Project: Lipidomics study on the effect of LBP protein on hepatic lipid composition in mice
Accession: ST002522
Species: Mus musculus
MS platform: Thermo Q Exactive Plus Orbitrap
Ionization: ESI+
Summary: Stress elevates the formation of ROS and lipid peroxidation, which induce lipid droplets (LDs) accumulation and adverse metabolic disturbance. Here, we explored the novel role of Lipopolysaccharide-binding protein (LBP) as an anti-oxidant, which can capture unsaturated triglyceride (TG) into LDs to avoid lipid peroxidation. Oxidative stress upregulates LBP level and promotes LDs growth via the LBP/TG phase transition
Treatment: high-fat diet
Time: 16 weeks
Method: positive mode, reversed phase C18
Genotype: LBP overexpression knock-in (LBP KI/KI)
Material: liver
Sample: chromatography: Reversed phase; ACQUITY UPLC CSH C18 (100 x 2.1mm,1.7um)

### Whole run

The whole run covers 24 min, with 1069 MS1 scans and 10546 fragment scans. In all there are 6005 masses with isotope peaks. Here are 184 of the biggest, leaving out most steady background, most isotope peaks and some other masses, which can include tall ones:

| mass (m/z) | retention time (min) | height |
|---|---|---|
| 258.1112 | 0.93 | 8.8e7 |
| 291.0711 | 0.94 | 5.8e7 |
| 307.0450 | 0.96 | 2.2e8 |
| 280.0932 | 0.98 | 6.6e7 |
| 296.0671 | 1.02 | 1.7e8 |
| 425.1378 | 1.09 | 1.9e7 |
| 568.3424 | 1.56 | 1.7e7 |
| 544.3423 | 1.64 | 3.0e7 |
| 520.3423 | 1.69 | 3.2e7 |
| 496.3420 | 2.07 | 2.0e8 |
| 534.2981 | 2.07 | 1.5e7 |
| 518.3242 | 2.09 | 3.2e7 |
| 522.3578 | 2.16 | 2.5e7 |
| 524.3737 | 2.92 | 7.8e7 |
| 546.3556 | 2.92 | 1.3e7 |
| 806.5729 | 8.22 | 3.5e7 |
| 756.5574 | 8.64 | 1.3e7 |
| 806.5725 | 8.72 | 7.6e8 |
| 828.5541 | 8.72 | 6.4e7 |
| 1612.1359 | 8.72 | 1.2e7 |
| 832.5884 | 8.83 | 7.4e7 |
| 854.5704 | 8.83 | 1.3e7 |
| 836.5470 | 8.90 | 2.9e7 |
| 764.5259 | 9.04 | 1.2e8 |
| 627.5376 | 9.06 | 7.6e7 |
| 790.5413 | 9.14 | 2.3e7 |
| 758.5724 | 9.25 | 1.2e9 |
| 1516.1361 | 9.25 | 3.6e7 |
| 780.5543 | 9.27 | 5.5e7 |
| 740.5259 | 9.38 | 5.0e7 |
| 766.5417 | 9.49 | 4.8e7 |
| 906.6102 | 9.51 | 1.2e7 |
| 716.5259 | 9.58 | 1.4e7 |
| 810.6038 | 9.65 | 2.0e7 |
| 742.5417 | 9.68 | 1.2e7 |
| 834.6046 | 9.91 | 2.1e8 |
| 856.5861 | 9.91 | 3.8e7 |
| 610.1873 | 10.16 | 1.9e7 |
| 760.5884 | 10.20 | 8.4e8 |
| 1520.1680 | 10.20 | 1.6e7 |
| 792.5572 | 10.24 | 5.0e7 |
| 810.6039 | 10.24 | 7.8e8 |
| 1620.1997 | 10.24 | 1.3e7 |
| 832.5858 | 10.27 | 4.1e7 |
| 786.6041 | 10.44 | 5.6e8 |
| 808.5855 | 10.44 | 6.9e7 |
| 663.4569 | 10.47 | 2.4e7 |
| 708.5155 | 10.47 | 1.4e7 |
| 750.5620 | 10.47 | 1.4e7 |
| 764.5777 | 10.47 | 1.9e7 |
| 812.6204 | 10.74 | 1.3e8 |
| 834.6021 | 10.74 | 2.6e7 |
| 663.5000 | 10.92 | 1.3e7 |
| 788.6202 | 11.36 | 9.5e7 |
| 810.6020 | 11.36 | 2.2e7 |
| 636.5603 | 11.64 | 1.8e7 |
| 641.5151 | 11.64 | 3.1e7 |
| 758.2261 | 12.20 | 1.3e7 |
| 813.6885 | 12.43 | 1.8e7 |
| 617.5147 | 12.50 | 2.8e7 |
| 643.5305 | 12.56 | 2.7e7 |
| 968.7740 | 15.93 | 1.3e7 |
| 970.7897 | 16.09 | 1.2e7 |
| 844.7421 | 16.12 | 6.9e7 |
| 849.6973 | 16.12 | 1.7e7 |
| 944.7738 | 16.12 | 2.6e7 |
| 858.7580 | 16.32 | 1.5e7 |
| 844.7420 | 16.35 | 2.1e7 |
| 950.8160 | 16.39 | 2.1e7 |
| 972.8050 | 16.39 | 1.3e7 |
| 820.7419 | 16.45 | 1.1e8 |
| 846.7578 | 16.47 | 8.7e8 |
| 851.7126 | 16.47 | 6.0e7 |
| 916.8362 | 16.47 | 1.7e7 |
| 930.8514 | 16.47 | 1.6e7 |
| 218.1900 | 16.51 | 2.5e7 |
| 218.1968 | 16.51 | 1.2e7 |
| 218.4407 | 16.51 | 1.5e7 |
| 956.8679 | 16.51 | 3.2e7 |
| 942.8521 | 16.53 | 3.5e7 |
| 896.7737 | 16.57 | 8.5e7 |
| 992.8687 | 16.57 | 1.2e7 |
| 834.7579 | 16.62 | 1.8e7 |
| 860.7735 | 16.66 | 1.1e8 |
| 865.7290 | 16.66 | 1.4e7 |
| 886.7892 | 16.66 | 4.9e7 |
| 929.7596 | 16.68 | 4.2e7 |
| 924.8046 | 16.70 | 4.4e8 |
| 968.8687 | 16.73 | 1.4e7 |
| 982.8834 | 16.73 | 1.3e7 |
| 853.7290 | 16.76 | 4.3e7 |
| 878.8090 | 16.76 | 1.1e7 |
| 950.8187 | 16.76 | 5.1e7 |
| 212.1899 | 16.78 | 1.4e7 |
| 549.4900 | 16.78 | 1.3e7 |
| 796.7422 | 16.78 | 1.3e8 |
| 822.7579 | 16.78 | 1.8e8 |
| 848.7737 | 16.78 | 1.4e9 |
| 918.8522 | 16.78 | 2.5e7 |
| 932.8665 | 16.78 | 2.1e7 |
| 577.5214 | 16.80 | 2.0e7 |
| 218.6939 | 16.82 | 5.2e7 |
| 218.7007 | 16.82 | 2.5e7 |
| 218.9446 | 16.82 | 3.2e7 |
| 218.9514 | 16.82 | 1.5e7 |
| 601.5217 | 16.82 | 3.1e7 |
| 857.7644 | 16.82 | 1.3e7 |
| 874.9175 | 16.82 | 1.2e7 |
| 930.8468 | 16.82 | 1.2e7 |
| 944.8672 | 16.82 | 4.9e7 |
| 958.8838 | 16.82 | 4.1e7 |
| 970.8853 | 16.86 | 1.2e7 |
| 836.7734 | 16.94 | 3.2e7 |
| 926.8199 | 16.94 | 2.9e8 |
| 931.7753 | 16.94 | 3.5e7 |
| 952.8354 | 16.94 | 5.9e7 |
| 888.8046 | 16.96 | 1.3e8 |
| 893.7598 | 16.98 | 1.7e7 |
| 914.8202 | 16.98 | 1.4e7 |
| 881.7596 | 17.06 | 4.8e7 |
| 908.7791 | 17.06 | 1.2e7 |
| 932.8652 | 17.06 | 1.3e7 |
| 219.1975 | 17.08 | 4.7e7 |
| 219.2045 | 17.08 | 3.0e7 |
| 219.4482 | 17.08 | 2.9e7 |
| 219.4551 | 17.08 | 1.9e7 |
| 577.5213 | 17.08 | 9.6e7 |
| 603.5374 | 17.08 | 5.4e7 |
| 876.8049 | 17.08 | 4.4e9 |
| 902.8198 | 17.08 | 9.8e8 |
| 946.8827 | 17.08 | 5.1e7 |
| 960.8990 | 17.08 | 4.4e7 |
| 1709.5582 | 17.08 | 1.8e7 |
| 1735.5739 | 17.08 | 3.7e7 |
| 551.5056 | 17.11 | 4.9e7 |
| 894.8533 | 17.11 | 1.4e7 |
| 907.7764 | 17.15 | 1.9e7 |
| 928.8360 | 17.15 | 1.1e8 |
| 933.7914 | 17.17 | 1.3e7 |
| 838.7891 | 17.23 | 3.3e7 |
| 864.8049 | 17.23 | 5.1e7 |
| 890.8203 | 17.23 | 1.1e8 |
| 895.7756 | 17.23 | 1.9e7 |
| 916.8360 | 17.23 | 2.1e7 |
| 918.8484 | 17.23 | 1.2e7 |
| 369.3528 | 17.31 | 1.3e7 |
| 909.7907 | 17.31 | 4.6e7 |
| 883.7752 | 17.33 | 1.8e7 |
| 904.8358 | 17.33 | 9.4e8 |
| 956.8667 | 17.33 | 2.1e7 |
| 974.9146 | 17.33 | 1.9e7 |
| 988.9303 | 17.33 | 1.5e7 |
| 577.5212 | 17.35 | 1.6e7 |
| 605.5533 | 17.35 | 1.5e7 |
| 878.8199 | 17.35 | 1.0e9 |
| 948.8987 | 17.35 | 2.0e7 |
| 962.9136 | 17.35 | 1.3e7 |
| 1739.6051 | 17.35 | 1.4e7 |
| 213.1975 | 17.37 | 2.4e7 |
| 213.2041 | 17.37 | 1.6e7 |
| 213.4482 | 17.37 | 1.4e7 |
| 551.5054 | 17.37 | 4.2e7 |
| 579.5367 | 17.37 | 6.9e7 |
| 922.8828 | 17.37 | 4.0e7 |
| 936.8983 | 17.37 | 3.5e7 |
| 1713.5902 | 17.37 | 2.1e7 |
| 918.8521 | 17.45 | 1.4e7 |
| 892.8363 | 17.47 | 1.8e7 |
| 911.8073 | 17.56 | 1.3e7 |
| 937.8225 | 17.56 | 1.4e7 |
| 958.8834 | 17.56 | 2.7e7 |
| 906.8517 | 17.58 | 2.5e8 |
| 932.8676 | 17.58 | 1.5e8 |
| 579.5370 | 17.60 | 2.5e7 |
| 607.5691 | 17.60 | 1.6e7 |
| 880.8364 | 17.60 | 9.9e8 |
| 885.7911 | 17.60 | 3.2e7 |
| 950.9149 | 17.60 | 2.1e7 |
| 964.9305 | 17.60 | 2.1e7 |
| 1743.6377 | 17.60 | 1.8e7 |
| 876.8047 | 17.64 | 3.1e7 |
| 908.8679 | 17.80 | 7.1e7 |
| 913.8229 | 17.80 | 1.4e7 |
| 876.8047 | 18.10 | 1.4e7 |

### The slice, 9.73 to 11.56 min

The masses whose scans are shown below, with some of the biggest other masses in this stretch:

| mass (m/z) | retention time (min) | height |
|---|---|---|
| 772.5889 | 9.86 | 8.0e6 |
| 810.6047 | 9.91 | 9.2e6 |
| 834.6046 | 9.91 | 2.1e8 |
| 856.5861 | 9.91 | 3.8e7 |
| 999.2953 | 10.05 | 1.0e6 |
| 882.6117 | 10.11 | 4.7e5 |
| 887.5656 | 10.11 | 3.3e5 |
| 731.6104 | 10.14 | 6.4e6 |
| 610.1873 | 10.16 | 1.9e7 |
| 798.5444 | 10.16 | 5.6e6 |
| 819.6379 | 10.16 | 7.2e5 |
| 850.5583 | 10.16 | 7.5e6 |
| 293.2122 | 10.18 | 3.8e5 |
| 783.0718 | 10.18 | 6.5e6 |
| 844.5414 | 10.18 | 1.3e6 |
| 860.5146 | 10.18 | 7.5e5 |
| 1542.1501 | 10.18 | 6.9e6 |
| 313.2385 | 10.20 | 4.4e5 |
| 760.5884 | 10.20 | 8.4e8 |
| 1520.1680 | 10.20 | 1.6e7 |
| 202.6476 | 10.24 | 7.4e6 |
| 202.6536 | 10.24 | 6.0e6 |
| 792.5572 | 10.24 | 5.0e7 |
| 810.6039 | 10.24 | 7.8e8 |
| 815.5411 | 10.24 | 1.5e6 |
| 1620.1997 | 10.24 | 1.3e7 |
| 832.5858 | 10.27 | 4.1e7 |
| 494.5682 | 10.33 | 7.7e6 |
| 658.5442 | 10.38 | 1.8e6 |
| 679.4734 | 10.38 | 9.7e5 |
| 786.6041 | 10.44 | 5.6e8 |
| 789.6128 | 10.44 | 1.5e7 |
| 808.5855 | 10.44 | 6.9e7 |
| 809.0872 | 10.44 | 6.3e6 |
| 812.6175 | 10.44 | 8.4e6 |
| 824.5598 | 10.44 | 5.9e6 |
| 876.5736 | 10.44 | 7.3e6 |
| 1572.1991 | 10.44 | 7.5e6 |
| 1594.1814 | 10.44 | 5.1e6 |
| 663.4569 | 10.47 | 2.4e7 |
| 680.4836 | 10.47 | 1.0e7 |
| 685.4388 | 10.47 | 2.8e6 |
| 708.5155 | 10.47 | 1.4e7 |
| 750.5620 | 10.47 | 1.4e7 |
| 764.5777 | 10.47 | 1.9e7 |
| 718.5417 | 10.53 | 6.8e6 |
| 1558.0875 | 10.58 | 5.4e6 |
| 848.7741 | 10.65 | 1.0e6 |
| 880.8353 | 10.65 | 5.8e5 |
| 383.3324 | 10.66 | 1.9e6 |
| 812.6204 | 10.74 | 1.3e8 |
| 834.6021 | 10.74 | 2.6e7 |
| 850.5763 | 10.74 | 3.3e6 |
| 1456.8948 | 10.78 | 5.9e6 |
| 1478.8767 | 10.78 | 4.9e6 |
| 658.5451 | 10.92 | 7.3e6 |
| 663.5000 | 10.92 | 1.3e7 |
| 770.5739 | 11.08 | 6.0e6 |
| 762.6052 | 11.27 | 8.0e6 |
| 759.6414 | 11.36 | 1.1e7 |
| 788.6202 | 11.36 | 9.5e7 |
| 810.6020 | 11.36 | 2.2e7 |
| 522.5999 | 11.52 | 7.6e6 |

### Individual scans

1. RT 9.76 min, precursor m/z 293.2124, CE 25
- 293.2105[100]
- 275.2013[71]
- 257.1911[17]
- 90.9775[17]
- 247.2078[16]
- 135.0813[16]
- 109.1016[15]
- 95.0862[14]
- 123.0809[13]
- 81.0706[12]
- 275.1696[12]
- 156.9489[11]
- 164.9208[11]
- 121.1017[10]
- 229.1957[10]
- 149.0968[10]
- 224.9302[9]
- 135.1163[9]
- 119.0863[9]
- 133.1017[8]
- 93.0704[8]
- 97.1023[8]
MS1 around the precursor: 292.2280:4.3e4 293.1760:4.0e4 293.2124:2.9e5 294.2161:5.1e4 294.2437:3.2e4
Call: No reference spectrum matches. Formula: undetermined. Precursor loses 2 H2O to 257.1911, CH2O2 to 247.2078. Small ions: 135.0813 C9H11O+, 133.1017 C10H13+, 121.1017 C9H13+, 119.0863 C9H11+, 109.1016 C8H13+, 97.1023 C7H13+, 95.0862 C7H11+, 93.0704 C7H9+, 81.0706 C6H9+.

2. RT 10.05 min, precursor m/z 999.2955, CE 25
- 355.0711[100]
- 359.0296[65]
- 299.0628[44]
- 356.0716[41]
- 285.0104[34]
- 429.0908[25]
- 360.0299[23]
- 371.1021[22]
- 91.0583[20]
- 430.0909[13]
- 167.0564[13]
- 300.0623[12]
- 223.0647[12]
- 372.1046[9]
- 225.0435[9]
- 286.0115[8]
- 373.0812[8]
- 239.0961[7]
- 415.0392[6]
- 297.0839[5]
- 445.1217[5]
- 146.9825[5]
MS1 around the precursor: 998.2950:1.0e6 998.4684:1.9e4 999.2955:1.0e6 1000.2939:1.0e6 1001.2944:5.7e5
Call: Reads as siloxane background ion. Confidence 0.95.

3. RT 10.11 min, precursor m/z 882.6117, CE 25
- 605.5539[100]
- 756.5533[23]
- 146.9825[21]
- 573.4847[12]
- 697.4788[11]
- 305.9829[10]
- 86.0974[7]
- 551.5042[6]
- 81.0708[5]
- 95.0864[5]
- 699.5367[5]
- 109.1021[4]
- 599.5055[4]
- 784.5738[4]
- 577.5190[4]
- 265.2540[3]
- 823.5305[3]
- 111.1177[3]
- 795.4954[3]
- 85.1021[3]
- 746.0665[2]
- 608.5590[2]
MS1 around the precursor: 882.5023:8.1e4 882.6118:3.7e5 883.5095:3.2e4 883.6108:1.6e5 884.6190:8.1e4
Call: Likely formula C45H85O13P ([M+NH4]+, ion C45H89NO13P+). This scan alone may not settle the call. Confidence 0.92.
Peaks: 81.0708 = C6H9+; 95.0864 = C7H11+; 605.5539 = C39H73O4+; 699.5367 = C40H76O7P+

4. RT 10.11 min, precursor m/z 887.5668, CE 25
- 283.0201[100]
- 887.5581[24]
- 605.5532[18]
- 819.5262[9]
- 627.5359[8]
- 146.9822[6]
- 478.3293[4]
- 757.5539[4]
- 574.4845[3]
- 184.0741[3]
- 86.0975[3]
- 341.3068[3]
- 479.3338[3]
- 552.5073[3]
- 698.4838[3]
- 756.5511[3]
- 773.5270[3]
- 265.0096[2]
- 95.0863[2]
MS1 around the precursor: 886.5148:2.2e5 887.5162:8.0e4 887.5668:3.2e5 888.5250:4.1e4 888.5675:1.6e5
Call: Comes out with scan 3, and together they fit one molecule, C45H85O13P, as [M+NH4]+ there and [M+Na]+ here. So this ion is probably C45H85NaO13P+.

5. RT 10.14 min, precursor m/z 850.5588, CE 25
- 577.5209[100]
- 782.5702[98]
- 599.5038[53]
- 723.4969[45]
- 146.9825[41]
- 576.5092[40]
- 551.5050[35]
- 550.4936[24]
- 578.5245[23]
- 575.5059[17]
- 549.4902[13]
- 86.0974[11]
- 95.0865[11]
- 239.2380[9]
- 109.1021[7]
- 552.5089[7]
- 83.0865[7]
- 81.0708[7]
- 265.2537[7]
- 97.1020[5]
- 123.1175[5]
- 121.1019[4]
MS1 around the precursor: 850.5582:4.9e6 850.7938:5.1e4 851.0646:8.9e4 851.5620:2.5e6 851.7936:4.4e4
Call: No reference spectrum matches. Formula: undetermined. Small ions: 109.1021 C8H13+, 97.1020 C7H13+, 95.0865 C7H11+, 86.0974 C5H12N+, 83.0865 C6H11+, 81.0708 C6H9+.

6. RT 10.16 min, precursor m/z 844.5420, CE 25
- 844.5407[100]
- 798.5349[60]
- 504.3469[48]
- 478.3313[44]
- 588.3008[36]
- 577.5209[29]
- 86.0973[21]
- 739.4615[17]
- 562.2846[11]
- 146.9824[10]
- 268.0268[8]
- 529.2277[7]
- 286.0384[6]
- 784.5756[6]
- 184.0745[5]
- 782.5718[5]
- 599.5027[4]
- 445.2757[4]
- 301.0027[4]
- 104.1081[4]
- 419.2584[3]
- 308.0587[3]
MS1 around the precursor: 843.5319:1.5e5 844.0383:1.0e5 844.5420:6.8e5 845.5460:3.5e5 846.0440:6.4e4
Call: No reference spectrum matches. Formula: undetermined. Small ions: 104.1081 C5H14NO+, 86.0973 C5H12N+.

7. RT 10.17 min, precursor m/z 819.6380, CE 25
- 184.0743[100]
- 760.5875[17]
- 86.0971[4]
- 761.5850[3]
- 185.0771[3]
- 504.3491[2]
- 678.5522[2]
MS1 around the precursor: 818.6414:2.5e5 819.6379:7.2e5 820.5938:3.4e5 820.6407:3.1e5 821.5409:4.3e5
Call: Ion formula probably C46H89N2NaO6P+. Another ion of the same compound would help confirm this. Confidence 0.77.
Peaks: 86.0971 = C5H12N+

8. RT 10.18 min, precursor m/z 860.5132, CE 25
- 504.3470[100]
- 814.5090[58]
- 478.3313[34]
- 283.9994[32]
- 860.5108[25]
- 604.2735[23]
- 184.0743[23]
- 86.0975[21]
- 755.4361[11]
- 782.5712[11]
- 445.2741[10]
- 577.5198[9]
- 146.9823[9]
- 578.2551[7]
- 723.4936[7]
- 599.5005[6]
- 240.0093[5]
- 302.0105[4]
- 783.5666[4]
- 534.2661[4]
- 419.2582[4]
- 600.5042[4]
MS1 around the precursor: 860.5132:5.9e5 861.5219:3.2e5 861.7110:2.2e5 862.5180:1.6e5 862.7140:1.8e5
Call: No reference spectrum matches. Formula: undetermined. Precursor loses CH2O2 to 814.5090. Small ions: 86.0975 C5H12N+.

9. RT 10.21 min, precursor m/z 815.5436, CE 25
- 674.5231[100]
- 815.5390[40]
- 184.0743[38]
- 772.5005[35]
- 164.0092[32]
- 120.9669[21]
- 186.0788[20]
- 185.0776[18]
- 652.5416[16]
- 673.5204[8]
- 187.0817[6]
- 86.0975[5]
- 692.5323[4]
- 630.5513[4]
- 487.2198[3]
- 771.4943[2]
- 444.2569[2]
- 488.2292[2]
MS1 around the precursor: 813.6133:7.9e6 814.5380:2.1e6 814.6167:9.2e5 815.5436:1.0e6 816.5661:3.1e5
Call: Ion formula probably C45H78NNaO8P+. What was isolated is the M+1 isotope of that ion. Confidence 0.76.

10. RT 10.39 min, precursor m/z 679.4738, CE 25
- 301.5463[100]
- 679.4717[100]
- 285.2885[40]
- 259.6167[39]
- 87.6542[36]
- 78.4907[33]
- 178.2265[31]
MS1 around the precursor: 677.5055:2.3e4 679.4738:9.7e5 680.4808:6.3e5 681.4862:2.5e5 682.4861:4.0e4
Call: The ion is C41H68KO5+. Another ion of the same compound would help confirm this. Much of the strong signal is not assigned to this ion.

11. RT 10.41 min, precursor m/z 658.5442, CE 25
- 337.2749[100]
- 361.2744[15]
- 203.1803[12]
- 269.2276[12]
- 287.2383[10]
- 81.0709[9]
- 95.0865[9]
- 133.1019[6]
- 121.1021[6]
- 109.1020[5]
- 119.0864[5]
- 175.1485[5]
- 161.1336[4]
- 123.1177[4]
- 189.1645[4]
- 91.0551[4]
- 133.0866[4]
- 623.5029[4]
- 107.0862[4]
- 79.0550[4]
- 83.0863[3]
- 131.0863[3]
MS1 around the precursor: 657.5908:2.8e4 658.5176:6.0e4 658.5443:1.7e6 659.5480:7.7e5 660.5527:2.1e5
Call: The ion is C41H72NO5+.

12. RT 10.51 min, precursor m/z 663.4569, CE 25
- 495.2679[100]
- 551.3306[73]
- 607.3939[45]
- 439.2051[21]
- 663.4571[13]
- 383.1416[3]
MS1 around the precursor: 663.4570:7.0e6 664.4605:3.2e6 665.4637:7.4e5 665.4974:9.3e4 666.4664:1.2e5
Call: The ion is C42H64O4P+.

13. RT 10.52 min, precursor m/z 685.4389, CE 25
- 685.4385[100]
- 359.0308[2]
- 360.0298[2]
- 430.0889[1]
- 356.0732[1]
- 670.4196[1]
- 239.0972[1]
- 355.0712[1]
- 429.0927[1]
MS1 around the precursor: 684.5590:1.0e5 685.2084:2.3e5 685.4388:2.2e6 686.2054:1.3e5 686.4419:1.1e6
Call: Elutes with scan 12, and together they fit one molecule, C42H63O4P, as [M+H]+ there and [M+Na]+ here. The ion is then C42H63NaO4P+.

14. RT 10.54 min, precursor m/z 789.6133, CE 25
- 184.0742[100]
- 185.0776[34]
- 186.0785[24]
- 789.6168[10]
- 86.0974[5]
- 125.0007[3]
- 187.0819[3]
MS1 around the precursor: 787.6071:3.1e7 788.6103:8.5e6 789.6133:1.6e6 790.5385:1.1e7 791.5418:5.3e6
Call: Ion formula probably C43H86N2O8P+. Another ion of the same compound would help confirm this. Confidence 0.73.
Peaks: 86.0974 = C5H12N+; 184.0742 = C5H15NO4P+; 789.6168 = precursor

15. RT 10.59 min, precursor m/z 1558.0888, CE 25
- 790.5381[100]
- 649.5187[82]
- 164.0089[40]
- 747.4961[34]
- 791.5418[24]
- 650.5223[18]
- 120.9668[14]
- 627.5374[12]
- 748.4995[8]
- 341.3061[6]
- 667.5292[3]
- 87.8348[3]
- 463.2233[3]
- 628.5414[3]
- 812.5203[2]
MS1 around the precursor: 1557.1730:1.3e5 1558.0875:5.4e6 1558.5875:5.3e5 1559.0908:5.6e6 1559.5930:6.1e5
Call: Ion formula probably C86H156N2NaO16P2+. Another ion of the same compound would help confirm this. Much of the strong signal is not assigned to this ion.

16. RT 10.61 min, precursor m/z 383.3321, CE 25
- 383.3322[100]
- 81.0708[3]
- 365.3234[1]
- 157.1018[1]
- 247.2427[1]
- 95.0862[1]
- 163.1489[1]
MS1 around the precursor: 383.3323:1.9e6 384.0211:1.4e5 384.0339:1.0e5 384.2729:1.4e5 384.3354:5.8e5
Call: [M+H]+ of C27H42O; best candidate, uncertain: 3,5-cholestadien-7-one, CC(C)CCCC(C)C1CCC2C3C(=O)C=C4C=CCCC4(C)C3CCC12C. Confidence 0.51.
Peaks: 81.0708 = C6H9+; 95.0862 = C7H11+; 157.1018 = C12H13+; 163.1489 = C12H19+; 365.3234 = C27H41+ (H2O lost); 383.3322 = precursor
Candidates, with the chance of each: 3,5-cholestadien-7-one, CC(C)CCCC(C)C1CCC2C3C(=O)C=C4C=CCCC4(C)C3CCC12C as [M+H]+ 0.51; CC(C)CCCC(C)C1CCC2C3=CC=C4CC(=O)CCC4(C)C3CCC21C as [M+H]+ 0.13; 7-Oxocholesterol, CC(C)CCCC(C)C1CCC2C3C(=O)C=C4CC(O)CCC4(C)C3CCC12C as [M+H-H2O]+ 0.04; CC(C)CCCC(C)C1CCC2C3C(C=O)=C4C=CCCC4(C)C3CCC12C as [M+H]+ 0.04; not listed 0.28

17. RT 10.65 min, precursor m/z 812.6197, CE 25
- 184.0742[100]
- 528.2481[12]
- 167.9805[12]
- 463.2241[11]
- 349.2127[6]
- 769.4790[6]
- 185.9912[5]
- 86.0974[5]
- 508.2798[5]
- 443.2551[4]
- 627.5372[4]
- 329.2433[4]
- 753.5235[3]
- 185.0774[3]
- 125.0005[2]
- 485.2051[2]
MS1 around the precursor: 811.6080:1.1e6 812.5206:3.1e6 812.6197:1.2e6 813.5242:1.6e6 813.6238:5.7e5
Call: Likely formula C46H86NO8P ([M+H]+, ion C46H87NO8P+). Confidence 0.96.
Peaks: 86.0974 = C5H12N+; 184.0742 = C5H15NO4P+

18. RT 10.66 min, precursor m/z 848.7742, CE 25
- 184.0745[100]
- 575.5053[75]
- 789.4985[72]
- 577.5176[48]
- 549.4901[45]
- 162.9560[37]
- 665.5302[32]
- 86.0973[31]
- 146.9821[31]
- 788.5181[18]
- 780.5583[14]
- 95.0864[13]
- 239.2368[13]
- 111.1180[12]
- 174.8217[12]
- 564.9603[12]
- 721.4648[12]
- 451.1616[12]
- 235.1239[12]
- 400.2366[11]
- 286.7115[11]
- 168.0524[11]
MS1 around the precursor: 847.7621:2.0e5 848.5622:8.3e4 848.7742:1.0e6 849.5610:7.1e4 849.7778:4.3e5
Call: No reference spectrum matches. Formula: undetermined. Small ions: 111.1180 C8H15+, 95.0864 C7H11+, 86.0973 C5H12N+.

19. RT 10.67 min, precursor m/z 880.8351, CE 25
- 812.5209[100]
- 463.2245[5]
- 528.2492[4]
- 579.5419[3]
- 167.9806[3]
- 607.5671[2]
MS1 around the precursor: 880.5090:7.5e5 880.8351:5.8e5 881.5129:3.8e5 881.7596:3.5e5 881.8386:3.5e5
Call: Ion formula probably C55H110NO6+. Much of the strong signal is not assigned to this ion. The spectrum may be mixed.

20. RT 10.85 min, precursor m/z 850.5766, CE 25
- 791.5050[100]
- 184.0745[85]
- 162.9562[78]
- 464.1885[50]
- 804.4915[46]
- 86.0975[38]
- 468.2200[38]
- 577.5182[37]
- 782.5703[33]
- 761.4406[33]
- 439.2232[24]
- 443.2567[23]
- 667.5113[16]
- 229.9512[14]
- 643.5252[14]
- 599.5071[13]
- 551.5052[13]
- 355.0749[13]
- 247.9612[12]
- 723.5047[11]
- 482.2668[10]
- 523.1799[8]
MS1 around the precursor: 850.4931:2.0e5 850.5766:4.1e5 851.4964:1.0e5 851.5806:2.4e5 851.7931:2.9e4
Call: Appears at about the same time as scan 17, and the two masses fit one molecule, C46H86NO8P, as [M+H]+ there and [M+K]+ here. [M+K]+ of PC 38:3, C46H86NO8P. Another ion of the same compound would help confirm this. Confidence 0.91.
Peaks: 86.0975 = C5H12N+; 162.9562 = C2H5KO4P+; 482.2668 = C20H46KNO7P+; 599.5071 = C39H67O4+; 791.5050 = C43H77KO8P+ (C3H9N lost)

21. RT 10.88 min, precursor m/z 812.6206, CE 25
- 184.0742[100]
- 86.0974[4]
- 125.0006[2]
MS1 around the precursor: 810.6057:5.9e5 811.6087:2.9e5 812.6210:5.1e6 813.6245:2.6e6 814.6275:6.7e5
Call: Appears at about the same time as scan 20, and together they fit one molecule, C46H86NO8P, as [M+K]+ there and [M+H]+ here. [M+H]+ of PC 38:3, C46H86NO8P. Confidence 0.97.
Peaks: 86.0974 = C5H12N+; 184.0742 = C5H15NO4P+

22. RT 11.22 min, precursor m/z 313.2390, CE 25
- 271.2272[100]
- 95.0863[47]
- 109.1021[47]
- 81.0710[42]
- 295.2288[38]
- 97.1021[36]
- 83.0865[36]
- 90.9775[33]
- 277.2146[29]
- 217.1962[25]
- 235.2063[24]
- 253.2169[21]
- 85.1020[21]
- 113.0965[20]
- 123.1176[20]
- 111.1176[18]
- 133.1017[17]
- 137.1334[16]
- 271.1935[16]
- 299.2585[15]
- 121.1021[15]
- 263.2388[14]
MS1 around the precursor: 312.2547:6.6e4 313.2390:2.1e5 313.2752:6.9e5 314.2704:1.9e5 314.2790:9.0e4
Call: The ion is C18H33O4+. Confidence 0.98. The spectrum may be mixed.
Peaks: 81.0710 = C6H9+; 83.0865 = C6H11+; 85.1020 = C6H13+; 95.0863 = C7H11+; 97.1021 = C7H13+; 109.1021 = C8H13+; 111.1176 = C8H15+; 113.0965 = C7H13O+; 121.1021 = C9H13+; 123.1176 = C9H15+; 133.1017 = C10H13+; 137.1334 = C10H17+; 217.1962 = C16H25+; 271.1935 = C15H27O4+ (C3H6 lost); 295.2288 = C18H31O3+ (H2O lost)

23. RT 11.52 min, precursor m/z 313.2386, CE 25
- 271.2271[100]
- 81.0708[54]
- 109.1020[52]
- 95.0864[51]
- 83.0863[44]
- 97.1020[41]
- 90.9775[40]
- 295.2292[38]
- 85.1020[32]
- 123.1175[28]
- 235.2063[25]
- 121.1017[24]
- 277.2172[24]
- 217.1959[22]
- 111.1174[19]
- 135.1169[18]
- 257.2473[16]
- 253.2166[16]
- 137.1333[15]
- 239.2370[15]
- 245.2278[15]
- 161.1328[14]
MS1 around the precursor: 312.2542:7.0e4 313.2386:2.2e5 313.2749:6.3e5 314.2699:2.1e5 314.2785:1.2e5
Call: The ion is C18H33O4+. Confidence 0.98. The spectrum may be mixed.
Peaks: 81.0708 = C6H9+; 83.0863 = C6H11+; 85.1020 = C6H13+; 95.0864 = C7H11+; 97.1020 = C7H13+; 109.1020 = C8H13+; 111.1174 = C8H15+; 121.1017 = C9H13+; 123.1175 = C9H15+; 137.1333 = C10H17+; 217.1959 = C16H25+; 295.2292 = C18H31O3+ (H2O lost)

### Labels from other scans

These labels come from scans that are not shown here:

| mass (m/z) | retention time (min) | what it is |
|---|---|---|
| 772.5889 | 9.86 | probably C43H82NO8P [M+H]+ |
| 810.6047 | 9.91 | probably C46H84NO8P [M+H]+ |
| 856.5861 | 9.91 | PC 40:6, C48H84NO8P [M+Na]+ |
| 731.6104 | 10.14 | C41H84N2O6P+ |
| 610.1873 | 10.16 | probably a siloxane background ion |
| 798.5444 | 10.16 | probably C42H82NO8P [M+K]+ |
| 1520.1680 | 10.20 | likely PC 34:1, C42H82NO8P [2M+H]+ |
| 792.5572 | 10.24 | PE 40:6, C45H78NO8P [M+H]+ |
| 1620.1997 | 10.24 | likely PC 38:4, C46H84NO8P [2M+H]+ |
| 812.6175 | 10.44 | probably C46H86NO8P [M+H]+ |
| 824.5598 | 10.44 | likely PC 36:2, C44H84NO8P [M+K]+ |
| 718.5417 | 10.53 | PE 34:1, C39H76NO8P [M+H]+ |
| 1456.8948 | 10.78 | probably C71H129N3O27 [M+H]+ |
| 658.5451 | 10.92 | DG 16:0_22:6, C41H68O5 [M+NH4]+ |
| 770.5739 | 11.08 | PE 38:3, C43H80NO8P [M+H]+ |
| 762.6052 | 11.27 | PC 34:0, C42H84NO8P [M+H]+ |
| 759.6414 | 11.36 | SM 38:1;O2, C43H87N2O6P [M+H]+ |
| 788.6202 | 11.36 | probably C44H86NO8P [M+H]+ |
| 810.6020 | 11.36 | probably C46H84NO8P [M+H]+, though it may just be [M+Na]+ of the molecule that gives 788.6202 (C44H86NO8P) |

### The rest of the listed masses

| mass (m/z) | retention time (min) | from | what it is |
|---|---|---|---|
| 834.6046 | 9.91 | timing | probably [M+H]+ of the molecule that gives 856.5861 (PC 40:6) |
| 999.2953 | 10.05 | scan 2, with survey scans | probably an isotope peak of 998.2944 |
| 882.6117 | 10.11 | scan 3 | probably C45H85O13P [M+NH4]+ |
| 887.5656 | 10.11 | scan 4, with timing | probably [M+Na]+ of the molecule that gives 882.6117 (C45H85O13P) |
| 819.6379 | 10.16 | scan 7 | tentatively C46H89N2NaO6P+ |
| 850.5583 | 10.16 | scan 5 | no label |
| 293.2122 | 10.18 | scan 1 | no label |
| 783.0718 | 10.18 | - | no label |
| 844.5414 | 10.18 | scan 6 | no label |
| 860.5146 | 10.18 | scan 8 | no label |
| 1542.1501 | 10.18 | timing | probably [2M+Na]+ of the molecule that gives 1520.1680 (likely PC 34:1) |
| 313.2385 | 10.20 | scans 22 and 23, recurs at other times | C18H33O4+ (the spectrum may be mixed) (perhaps background, or a peak's tail) |
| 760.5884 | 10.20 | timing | probably [M+H]+ of the molecule that gives 1520.1680 (likely PC 34:1) |
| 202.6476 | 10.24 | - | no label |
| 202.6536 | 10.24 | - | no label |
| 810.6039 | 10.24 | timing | probably [M+H]+ of the molecule that gives 1620.1997 (likely PC 38:4) |
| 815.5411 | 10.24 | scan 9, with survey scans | probably an isotope peak of 814.5381 |
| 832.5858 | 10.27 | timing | probably [M+Na]+ of the molecule that gives 1620.1997 (likely PC 38:4) |
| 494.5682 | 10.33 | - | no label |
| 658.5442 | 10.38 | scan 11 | probably C41H72NO5+ |
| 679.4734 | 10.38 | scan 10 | probably C41H68KO5+ (the spectrum may be mixed) |
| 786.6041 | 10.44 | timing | probably [M+H]+ of the molecule that gives 824.5598 (likely PC 36:2) |
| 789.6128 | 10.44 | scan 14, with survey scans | probably an isotope peak of 786.6041, and not the ion that its scan alone suggests |
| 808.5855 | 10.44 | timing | probably [M+Na]+ of the molecule that gives 824.5598 (likely PC 36:2) |
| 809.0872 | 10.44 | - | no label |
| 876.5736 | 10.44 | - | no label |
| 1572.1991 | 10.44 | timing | probably [2M+H]+ of the molecule that gives 824.5598 (likely PC 36:2) |
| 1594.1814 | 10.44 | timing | probably [2M+Na]+ of the molecule that gives 824.5598 (likely PC 36:2) |
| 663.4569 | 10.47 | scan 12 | probably C42H64O4P+, which with 685.4388 and 680.4836 fits [M+H]+ of C42H63O4P |
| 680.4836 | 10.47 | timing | probably [M+NH4]+ of the molecule that gives 663.4569 (C42H63O4P) |
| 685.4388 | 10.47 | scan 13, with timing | probably [M+Na]+ of the molecule that gives 663.4569 (C42H63O4P) |
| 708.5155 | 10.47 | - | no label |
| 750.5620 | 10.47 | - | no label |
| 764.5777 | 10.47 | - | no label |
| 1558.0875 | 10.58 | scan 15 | tentatively C86H156N2NaO16P2+ (the spectrum may be mixed) |
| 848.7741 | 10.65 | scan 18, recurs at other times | no label (perhaps background, or a peak's tail) |
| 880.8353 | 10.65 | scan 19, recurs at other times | tentatively C55H110NO6+ (the spectrum may be mixed) (perhaps background, or a peak's tail) |
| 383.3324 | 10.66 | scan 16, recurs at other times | tentatively 3,5-cholestadien-7-one, C27H42O [M+H]+ (perhaps background, or a peak's tail) |
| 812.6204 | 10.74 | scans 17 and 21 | PC 38:3, C46H86NO8P [M+H]+ |
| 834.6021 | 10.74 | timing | probably [M+Na]+ of the molecule that gives 812.6204 (PC 38:3) |
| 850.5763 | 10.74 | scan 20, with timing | probably [M+K]+ of the molecule that gives 812.6204 (PC 38:3) |
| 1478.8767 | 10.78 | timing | probably [M+Na]+ of the molecule that gives 1456.8948 (C71H129N3O27) |
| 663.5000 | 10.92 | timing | probably [M+Na]+ of the molecule that gives 658.5451 (DG 16:0_22:6) |
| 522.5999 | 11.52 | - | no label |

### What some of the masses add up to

- At 9.91 min, 2 masses probably come from one molecule, PC 40:6 (C48H84NO8P): 856.5861 [M+Na]+ and 834.6046 [M+H]+.
- At 10.11 min, 2 masses probably come from one molecule, C45H85O13P: 882.6117 [M+NH4]+ and 887.5656 [M+Na]+.
- At 10.20 min, 3 masses probably come from one molecule, likely PC 34:1 (C42H82NO8P): 1520.1680 [2M+H]+, 760.5884 [M+H]+ and 1542.1501 [2M+Na]+.
- At 10.24 min, 3 masses probably come from one molecule, likely PC 38:4 (C46H84NO8P): 1620.1997 [2M+H]+, 810.6039 [M+H]+ and 832.5858 [M+Na]+.
- At 10.44 min, 5 masses probably come from one molecule, likely PC 36:2 (C44H84NO8P): 824.5598 [M+K]+, 786.6041 [M+H]+, 808.5855 [M+Na]+, 1572.1991 [2M+H]+ and 1594.1814 [2M+Na]+.
- At 10.47 min, 3 masses probably come from one molecule, C42H63O4P: 663.4569 [M+H]+, 685.4388 [M+Na]+ and 680.4836 [M+NH4]+.
- At 10.74 min, 3 masses probably come from one molecule, PC 38:3 (C46H86NO8P): 812.6204 [M+H]+, 834.6021 [M+Na]+ and 850.5763 [M+K]+.
- At 10.78 min, 2 masses probably come from one molecule, C71H129N3O27: 1456.8948 [M+H]+ and 1478.8767 [M+Na]+.
- At 10.92 min, 2 masses probably come from one molecule, DG 16:0_22:6 (C41H68O5): 658.5451 [M+NH4]+ and 663.5000 [M+Na]+.